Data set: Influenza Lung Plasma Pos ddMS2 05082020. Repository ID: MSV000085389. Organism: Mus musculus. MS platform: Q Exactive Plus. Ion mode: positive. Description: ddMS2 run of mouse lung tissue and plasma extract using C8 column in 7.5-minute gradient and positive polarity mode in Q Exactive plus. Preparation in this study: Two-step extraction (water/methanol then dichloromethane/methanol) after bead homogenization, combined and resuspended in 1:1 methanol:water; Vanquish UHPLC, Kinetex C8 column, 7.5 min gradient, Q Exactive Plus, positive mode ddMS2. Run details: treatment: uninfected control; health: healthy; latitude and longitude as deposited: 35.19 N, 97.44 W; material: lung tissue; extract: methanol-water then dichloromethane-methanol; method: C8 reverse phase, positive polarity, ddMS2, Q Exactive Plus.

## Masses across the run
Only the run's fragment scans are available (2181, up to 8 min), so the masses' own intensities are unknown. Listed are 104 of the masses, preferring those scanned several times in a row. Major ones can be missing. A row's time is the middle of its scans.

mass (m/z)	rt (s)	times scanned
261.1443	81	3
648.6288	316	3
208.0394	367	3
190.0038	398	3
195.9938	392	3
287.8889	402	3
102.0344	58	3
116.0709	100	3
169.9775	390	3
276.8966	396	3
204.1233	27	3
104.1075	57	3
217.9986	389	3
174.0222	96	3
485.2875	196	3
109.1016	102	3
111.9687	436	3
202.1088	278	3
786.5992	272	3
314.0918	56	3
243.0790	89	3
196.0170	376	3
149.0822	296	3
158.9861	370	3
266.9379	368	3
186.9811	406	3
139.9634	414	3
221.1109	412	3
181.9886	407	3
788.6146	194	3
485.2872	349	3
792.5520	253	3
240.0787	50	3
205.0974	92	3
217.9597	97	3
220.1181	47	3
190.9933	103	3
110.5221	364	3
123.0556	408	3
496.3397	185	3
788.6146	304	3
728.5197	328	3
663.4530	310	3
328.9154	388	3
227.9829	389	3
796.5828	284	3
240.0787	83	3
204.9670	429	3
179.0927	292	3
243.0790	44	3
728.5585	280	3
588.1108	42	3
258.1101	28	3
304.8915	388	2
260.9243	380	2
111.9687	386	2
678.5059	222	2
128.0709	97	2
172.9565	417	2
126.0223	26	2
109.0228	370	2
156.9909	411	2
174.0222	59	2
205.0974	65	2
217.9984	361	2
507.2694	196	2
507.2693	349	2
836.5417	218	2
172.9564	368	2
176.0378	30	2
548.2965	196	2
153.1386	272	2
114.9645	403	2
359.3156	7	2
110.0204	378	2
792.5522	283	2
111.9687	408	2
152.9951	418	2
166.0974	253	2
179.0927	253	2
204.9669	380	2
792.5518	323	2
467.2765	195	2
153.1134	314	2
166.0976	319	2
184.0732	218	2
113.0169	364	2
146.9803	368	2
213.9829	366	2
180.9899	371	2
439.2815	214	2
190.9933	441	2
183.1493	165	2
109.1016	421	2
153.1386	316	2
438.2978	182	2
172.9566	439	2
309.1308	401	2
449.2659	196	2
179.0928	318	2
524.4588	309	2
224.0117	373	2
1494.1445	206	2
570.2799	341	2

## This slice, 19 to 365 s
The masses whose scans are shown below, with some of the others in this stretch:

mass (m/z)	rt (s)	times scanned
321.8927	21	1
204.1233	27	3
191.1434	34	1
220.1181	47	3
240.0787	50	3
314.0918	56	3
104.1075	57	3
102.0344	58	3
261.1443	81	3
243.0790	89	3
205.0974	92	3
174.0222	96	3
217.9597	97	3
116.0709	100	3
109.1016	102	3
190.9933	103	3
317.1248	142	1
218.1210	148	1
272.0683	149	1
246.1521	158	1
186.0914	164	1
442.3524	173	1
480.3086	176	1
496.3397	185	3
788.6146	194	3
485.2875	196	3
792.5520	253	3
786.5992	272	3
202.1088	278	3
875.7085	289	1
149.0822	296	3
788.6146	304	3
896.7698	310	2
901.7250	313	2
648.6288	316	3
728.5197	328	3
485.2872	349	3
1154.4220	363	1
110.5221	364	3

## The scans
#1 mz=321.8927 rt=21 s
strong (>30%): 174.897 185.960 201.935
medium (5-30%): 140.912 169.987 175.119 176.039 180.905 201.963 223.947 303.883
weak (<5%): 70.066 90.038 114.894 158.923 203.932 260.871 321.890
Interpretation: Reads as inorganic or metal-containing ion. Confidence 0.80.

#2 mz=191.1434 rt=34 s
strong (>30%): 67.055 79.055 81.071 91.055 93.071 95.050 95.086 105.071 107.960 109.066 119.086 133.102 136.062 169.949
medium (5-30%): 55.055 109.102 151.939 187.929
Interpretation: Composition C13H19O+; not identified further. May be an in-source fragment. Confidence 0.92.
Peak assignments: 55.055: C4H7+ loss of C9H12O | 67.055: C5H7+ loss of C8H12O | 79.055: C6H7+ loss of C7H12O | 81.071: C6H9+ loss of C7H10O | 91.055: C7H7+ loss of C6H12O | 93.071: C7H9+ loss of C6H10O | 95.050: C6H7O+ loss of C7H12 | 95.086: C7H11+ loss of C6H8O | 105.071: C8H9+ loss of C5H10O | 109.066: C7H9O+ loss of C6H10 | 109.102: C8H13+ loss of C5H6O | 119.086: C9H11+ loss of C4H8O | 133.102: C10H13+ loss of C3H6O

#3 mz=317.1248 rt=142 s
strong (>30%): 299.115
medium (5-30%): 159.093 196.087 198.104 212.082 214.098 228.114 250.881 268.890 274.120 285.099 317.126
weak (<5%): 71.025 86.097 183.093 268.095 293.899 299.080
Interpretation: Ion C15H17N4O4+, likely [M+H]+ of C15H16N4O4; structure open. Confidence 0.93. Likely class: Pteridines and derivatives.
Peak assignments: 159.093: C10H11N2+ loss of C5H6N2O4 | 183.093: C12H11N2+ loss of C3H6N2O4 | 196.087: C12H10N3+ loss of C3H7NO4 | 198.104: C12H12N3+ loss of C3H5NO4 | 214.098: C12H12N3O+ loss of C3H5NO3 | 228.114: C13H14N3O+ loss of C2H3NO3 | 274.120: C14H16N3O3+ loss of HNCO | 285.099: C14H13N4O3+ loss of CH4O | 299.115: C15H15N4O3+ loss of H2O | 317.126: C15H17N4O4+ (precursor)

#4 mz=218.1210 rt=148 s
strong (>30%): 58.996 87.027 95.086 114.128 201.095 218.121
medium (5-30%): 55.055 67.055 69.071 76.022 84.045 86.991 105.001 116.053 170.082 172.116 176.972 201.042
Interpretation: Ion C10H20NO2S+, likely [M+H]+ of C10H19NO2S; structure open. Confidence 0.98.
Peak assignments: 55.055: C4H7+ loss of C6H13NO2S | 58.996: C2H3S+ loss of C8H17NO2 | 67.055: C5H7+ loss of C5H13NO2S | 69.071: C5H9+ loss of C5H11NO2S | 76.022: C2H6NS+ loss of C8H14O2 | 84.045: C4H6NO+ loss of C6H14OS | 86.991: C3H3OS+ loss of C7H17NO | 87.027: C4H7S+ loss of C6H13NO2 | 95.086: C7H11+ loss of C3H9NO2S | 105.001: C3H5O2S+ loss of C7H15N | 114.128: C7H16N+ loss of C3H4O2S | 116.053: C5H10NS+ loss of C5H10O2 | 172.116: C9H18NS+ loss of CH2O2 | 201.095: C10H17O2S+ loss of NH3 | 218.121: C10H20NO2S+ (precursor)
Candidates for C10H19NO2S [M+H]+, with the chance of each: 2-hexyl-1,3-thiazolidine-4-carboxylic acid, CCCCCCC1NC(C(=O)O)CS1: 0.38 | not listed: 0.62

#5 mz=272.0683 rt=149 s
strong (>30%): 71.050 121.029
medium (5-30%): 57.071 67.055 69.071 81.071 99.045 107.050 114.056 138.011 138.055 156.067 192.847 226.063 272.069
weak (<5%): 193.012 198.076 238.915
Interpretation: Ion formula probably C16H11NNaO2+. Another ion of the same compound would help confirm this. Confidence 0.72.
Peak assignments: 107.050: C7H7O+ loss of C9H4NNaO | 121.029: C7H5O2+ loss of C9H6NNa | 272.069: C16H11NNaO2+ (precursor)

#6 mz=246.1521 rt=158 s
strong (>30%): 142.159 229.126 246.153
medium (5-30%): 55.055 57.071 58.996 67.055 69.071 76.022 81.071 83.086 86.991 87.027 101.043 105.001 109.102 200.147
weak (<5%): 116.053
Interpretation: [M+H]+ of C12H23NO2S, probably 2-octyl-1,3-thiazolidine-4-carboxylic acid, CCCCCCCCC1NC(C(=O)O)CS1. Confidence 0.70. Likely class: Carboxylic acids and derivatives.
Peak assignments: 55.055: C4H7+ loss of C8H17NO2S | 57.071: C4H9+ from *CCCC | 58.996: C2H3S+ loss of C10H21NO2 | 67.055: C5H7+ loss of C7H17NO2S | 69.071: C5H9+ loss of C7H15NO2S | 76.022: C2H6NS+ loss of C10H18O2 | 81.071: C6H9+ loss of C6H15NO2S | 83.086: C6H11+ loss of C6H13NO2S | 86.991: C3H3OS+ loss of C9H21NO | 87.027: C4H7S+ loss of C8H17NO2 | 101.043: C5H9S+ loss of C7H15NO2 | 105.001: C3H5O2S+ loss of C9H19N | 109.102: C8H13+ loss of C4H11NO2S | 116.053: C5H10NS+ loss of C7H14O2 | 142.159: C9H20N+ loss of C3H4O2S | 200.147: C11H22NS+ loss of CH2O2 | 229.126: C12H21O2S+ loss of NH3 | 246.153: C12H24NO2S+ (precursor)
Candidates for C12H23NO2S [M+H]+, with the chance of each: 2-octyl-1,3-thiazolidine-4-carboxylic acid, CCCCCCCCC1NC(C(=O)O)CS1: 0.70 | not listed: 0.30

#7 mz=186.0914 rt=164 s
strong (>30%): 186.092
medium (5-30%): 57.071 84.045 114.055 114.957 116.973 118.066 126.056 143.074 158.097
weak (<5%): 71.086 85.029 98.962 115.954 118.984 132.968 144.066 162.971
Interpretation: Ion C12H12NO+, likely [M+H]+ of C12H11NO; structure open.

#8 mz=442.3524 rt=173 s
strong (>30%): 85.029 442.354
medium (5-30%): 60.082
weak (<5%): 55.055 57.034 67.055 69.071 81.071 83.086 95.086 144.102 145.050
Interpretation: Level 3: CAR 18:1;O | C25H47NO5 | [M+H]+. Only the carbons, unsaturation and extra oxygens of the chain are known.
Peak assignments: 60.082: C3H10N+ | 85.029: C4H5O2+ | 144.102: C7H14NO2+ | 442.354: C25H48NO5+ (precursor)

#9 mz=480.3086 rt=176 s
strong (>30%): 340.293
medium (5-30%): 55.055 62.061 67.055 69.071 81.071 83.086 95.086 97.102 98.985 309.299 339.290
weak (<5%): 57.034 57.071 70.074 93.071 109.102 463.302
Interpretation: Comes out with scan 8, and together they fit one molecule, C25H47NO5, as [M+H]+ there and [M+K]+ here. Without that clue: Composition C23H47NO7P+; not identified further.

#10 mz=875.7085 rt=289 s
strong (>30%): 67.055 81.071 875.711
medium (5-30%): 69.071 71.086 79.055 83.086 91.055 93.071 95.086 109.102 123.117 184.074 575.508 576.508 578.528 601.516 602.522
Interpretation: Low-mass fragments fit 123.117 C9H15+, 109.102 C8H13+, 95.086 C7H11+, 93.071 C7H9+, 91.055 C7H7+, 83.086 C6H11+, 81.071 C6H9+, 79.055 C6H7+, 71.086 C5H11+, 69.071 C5H9+, 67.055 C5H7+. No confident formula. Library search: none.

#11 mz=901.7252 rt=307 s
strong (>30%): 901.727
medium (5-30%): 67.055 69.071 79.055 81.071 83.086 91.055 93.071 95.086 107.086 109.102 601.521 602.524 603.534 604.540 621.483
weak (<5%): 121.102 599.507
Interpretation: Ion formula probably C57H98NaO6+.
Peak assignments: 67.055: C5H7+ | 69.071: C5H9+ | 79.055: C6H7+ | 81.071: C6H9+ | 83.086: C6H11+ | 91.055: C7H7+ | 93.071: C7H9+ | 95.086: C7H11+ | 107.086: C8H11+ | 109.102: C8H13+ | 121.102: C9H13+ | 603.534: C37H72NaO4+ | 901.727: C57H98NaO6+ (precursor)

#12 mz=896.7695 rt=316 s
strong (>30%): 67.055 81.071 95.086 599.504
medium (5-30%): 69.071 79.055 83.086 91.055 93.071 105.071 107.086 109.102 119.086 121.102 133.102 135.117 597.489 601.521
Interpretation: Lipid: TG 54:6 (C57H98O6, [M+NH4]+).
Peak assignments: 67.055: C5H7+ | 69.071: C5H9+ | 79.055: C6H7+ | 81.071: C6H9+ | 83.086: C6H11+ | 91.055: C7H7+ | 93.071: C7H9+ | 95.086: C7H11+ | 105.071: C8H9+ | 107.086: C8H11+ | 109.102: C8H13+ | 119.086: C9H11+ | 121.102: C9H13+ | 133.102: C10H13+ | 135.117: C10H15+ | 597.489: C39H65O4+ | 599.504: C39H67O4+ | 601.521: C39H69O4+

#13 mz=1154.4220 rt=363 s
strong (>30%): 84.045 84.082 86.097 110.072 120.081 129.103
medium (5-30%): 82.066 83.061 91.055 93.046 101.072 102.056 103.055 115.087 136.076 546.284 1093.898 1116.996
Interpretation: Low-mass fragments fit 136.076 C8H10NO+, 129.103 C6H13N2O+, 120.081 C8H10N+, 115.087 C5H11N2O+, 110.072 C5H8N3+, 103.055 C8H7+, 102.056 C4H8NO2+, 101.072 C4H9N2O+, 93.046 C5H5N2+, 91.055 C7H7+, 86.097 C5H12N+, 84.082 C5H10N+, 84.045 C4H6NO+, 83.061 C4H7N2+, 82.066 C5H8N+. No confident formula. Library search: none.

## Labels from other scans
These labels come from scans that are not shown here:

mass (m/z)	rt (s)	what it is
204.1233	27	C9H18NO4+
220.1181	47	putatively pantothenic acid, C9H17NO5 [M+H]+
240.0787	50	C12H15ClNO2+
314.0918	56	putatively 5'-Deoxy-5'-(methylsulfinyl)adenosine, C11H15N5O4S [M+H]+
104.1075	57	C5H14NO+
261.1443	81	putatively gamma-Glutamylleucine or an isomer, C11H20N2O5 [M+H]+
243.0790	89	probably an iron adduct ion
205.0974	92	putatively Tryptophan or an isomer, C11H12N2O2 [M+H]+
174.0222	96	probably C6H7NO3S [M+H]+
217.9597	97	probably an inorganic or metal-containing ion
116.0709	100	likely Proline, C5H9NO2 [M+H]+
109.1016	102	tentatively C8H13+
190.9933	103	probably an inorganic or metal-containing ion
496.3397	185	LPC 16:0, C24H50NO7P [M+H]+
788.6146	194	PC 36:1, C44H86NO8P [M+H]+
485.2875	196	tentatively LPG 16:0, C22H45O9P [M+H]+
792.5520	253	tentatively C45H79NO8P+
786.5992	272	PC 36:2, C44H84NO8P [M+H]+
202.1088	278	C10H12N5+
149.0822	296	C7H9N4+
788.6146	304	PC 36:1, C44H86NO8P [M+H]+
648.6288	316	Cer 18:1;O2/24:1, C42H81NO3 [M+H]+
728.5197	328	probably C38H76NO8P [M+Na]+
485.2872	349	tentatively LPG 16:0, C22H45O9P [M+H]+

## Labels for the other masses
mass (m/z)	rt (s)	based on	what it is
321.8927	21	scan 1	probably an inorganic or metal-containing ion
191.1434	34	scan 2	probably C13H19O+
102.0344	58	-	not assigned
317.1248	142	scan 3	probably C15H16N4O4 [M+H]+
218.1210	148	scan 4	probably C10H19NO2S [M+H]+
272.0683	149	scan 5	tentatively C16H11NNaO2+
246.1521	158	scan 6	likely 2-octyl-1,3-thiazolidine-4-carboxylic acid, C12H23NO2S [M+H]+
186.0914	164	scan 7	probably C12H11NO [M+H]+
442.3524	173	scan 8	CAR 18:1;O, C25H47NO5 [M+H]+
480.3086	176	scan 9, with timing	probably C23H47NO7P+, though it may just be [M+K]+ of the molecule that gives 442.3524 (CAR 18:1;O)
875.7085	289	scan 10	not assigned
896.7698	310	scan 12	TG 54:6, C57H98O6 [M+NH4]+
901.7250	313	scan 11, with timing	probably [M+Na]+ of the molecule that gives 896.7698 (TG 54:6)
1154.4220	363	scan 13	not assigned
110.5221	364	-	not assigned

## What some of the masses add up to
- At 310 s, 2 masses probably come from one molecule, TG 54:6 (C57H98O6): 896.7698 [M+NH4]+ and 901.7250 [M+Na]+.